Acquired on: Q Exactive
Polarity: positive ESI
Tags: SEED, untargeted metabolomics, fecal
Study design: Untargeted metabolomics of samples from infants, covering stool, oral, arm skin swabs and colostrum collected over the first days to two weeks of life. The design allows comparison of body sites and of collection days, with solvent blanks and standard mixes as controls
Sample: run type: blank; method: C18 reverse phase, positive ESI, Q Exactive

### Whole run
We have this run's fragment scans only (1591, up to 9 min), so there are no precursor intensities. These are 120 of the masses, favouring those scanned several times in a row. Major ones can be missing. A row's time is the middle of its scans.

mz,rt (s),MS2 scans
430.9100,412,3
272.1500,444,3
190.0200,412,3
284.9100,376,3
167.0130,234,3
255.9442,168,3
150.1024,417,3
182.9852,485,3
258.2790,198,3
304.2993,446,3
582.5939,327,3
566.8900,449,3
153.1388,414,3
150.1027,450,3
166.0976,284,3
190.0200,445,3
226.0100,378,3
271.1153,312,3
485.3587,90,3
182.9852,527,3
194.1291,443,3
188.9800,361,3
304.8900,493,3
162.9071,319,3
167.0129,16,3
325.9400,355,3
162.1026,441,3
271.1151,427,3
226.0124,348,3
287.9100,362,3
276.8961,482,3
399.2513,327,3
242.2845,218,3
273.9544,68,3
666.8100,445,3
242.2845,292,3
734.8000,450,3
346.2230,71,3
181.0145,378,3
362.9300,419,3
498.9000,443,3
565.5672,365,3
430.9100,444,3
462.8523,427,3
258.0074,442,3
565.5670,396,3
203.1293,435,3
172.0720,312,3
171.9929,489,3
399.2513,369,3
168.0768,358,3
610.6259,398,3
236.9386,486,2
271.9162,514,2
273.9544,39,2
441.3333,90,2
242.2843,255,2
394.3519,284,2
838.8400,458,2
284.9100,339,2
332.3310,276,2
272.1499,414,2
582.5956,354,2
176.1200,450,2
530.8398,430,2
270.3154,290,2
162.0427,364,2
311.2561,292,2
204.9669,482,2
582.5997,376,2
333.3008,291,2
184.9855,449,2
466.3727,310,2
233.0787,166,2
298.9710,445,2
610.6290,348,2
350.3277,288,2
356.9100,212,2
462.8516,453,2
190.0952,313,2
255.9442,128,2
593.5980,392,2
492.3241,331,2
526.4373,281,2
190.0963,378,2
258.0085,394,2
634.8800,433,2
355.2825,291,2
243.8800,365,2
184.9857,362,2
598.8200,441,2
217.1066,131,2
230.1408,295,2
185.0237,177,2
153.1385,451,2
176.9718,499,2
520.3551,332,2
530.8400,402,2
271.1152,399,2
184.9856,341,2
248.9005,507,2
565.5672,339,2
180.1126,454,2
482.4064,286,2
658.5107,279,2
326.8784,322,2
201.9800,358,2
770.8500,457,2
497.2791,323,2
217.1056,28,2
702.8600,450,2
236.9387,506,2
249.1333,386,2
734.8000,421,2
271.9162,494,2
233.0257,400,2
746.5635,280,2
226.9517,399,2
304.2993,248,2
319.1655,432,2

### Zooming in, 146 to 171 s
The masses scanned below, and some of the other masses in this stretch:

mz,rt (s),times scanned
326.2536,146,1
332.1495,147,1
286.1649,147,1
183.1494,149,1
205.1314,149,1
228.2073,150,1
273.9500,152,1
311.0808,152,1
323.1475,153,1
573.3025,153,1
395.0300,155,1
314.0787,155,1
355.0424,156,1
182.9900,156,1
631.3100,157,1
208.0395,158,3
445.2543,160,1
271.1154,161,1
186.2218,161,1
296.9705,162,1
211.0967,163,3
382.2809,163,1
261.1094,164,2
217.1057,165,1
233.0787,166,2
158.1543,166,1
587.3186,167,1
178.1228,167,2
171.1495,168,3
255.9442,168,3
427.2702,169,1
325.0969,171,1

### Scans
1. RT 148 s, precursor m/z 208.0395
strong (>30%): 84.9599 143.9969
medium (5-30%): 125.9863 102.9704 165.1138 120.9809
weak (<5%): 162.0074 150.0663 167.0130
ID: Likely calcium adduct ion: CaC7H10N3O2+.

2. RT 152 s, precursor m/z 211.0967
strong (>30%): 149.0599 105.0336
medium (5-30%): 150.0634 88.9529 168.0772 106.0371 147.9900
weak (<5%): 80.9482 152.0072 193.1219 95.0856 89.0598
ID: [M+H]+ of C11H14O4; best candidate, uncertain: 2-(2-Hydroxyethoxy)ethyl benzoate, O=C(OCCOCCO)c1ccccc1.
Ranked candidates for C11H14O4 [M+H]+:
  2-(2-Hydroxyethoxy)ethyl benzoate, O=C(OCCOCCO)c1ccccc1 (57%)
  other (43%)
Peak assignments:
  105.0336: C7H5O+ (loss of C4H10O3)
  149.0599: C9H9O2+ (loss of C2H6O2)

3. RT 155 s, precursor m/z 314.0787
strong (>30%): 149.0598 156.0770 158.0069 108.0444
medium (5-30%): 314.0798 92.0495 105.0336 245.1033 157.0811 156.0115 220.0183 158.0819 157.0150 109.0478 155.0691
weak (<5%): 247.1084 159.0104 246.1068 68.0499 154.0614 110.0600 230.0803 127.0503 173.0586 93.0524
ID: By mass alone: 158.0819 C7H12NO3+, 92.0495 C6H6N+.

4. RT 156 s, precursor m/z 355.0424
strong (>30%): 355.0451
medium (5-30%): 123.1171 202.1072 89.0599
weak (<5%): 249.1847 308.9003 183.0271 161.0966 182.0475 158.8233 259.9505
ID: By mass alone: 123.1171 C9H15+, 89.0599 C4H9O2+. Often a marker: 89.0599 (polyethylene glycol unit); isomers are possible.

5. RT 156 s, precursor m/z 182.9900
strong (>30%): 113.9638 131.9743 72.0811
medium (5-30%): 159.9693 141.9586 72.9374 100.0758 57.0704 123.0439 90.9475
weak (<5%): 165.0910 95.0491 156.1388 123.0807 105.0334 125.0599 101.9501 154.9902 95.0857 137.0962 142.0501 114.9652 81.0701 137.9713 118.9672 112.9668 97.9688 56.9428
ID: Reads as inorganic or metal-containing ion. A better scan would help confirm this.

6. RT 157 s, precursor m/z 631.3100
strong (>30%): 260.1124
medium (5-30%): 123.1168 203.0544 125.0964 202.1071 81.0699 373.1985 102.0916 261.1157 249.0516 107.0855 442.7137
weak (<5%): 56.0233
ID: Tentative composition C32H48NaO11+. Another ion of the same compound would help confirm this. Much of the strong signal is not assigned to this ion.

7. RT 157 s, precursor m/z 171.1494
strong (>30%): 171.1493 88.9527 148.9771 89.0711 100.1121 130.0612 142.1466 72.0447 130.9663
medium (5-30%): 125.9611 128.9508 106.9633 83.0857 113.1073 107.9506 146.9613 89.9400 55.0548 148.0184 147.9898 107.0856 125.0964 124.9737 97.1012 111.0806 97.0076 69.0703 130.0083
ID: Ion C9H19N2O+, likely [M+H]+ of C9H18N2O; structure open.

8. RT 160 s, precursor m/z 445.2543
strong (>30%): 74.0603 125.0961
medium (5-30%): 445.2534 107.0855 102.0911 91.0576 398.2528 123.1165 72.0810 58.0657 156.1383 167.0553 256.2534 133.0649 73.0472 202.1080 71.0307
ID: By mass alone: 123.1165 C9H15+, 107.0855 C8H11+, 74.0603 C3H8NO+, 72.0810 C4H10N+, 58.0657 C3H8N+. Candidate ion formulas, none certain: C21H37N2O8+ 0.38.

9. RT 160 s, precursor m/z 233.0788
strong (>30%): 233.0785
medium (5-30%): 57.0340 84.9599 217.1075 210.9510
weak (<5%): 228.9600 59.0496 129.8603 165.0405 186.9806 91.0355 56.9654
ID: The ion is C11H14NaO4+. A better scan would help confirm this.

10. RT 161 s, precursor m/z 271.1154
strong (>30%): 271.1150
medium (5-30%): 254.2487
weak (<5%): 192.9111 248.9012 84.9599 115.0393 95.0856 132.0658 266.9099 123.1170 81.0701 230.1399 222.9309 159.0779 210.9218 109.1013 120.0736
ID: The ion is C11H20NaO6+. Another ion of the same compound would help confirm this.

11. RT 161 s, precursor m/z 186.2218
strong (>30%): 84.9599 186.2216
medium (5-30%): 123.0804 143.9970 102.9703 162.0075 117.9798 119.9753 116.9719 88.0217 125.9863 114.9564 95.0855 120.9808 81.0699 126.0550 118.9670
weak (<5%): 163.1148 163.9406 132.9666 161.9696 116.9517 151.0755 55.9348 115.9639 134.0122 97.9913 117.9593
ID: Tentative composition C12H28N+. A better scan would help confirm this. Much of the strong signal is not assigned to this ion.

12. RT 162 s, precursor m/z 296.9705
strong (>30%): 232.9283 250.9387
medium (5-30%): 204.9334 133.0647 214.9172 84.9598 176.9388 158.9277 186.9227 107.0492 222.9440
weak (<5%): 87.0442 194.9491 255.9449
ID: Reads as inorganic or metal-containing ion.

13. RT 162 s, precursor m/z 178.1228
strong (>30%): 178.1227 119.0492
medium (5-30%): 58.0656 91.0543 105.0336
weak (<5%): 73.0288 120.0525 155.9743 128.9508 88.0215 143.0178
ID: Ion C11H16NO+, likely [M]+ of C11H16NO; structure open.
Ranked candidates for C11H16NO [M]+:
  trimethyl(phenacyl)azanium, C[N+](C)(C)CC(=O)c1ccccc1 (52%)
  other (48%)
Peak assignments:
  58.0656: C3H8N+ (loss of C8H8O)
  91.0543: C7H7+ (loss of C4H9NO)
  105.0336: C7H5O+ (loss of C4H11N)
  119.0492: C8H7O+ (loss of C3H9N)
  178.1227: C11H16NO+ (precursor)

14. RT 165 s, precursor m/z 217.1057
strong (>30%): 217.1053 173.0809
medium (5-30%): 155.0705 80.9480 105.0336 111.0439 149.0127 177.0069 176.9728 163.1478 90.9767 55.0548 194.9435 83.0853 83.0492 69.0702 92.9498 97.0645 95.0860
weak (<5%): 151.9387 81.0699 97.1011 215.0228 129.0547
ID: Tentative composition C9H14N4NaO+. The call may need more than this one scan.

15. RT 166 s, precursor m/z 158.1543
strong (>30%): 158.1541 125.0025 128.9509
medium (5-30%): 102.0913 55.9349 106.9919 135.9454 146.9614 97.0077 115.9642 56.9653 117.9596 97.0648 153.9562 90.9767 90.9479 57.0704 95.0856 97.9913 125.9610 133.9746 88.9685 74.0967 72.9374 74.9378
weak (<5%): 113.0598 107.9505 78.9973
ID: Ion C9H20NO+, likely [M+H]+ of C9H19NO; structure open. Much of the strong signal is not assigned to this ion.

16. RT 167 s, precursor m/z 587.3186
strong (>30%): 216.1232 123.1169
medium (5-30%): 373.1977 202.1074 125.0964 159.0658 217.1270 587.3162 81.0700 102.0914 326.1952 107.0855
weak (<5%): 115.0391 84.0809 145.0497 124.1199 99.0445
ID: By mass alone: 125.0964 C8H13O+, 123.1169 C9H15+, 107.0855 C8H11+, 81.0700 C6H9+.

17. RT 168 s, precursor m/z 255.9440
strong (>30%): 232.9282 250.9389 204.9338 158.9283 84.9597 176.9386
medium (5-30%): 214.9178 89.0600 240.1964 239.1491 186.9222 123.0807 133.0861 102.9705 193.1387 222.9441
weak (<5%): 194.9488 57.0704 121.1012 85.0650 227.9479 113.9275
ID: Reads as inorganic or metal-containing ion.

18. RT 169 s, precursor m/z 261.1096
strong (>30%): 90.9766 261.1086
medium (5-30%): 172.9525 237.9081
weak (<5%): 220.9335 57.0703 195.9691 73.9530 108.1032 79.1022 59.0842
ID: Reads as inorganic or metal-containing ion.

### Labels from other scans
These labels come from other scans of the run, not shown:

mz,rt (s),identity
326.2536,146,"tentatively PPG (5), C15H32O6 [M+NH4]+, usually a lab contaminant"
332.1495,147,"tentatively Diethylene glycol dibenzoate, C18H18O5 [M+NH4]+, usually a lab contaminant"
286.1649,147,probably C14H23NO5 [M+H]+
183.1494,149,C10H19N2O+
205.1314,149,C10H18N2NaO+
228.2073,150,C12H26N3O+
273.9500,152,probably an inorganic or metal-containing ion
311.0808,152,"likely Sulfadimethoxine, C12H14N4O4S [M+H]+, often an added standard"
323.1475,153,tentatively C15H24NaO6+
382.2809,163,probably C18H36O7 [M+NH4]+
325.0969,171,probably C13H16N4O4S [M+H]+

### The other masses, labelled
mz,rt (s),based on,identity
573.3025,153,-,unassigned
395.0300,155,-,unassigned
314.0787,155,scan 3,unassigned
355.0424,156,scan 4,unassigned
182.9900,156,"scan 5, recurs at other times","probably an inorganic or metal-containing ion (perhaps background, or a peak's tail)"
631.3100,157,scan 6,tentatively C32H48NaO11+ (the spectrum may be mixed)
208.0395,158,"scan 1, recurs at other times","probably a calcium adduct ion (perhaps background, or a peak's tail)"
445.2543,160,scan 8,unassigned
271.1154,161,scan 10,probably C11H20NaO6+
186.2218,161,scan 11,tentatively C12H28N+ (the spectrum may be mixed)
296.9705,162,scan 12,probably an inorganic or metal-containing ion
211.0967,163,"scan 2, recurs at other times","tentatively 2-(2-Hydroxyethoxy)ethyl benzoate, C11H14O4 [M+H]+, usually a lab contaminant (perhaps background, or a peak's tail)"
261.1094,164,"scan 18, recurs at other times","probably an inorganic or metal-containing ion (perhaps background, or a peak's tail)"
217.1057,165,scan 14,tentatively C9H14N4NaO+
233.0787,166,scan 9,probably C11H14NaO4+
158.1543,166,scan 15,probably C9H19NO [M+H]+ (the spectrum may be mixed)
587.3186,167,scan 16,unassigned
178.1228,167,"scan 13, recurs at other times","probably C11H16NO [M]+ (perhaps background, or a peak's tail)"
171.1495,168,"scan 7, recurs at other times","probably C9H18N2O [M+H]+ (perhaps background, or a peak's tail)"
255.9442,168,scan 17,probably an inorganic or metal-containing ion
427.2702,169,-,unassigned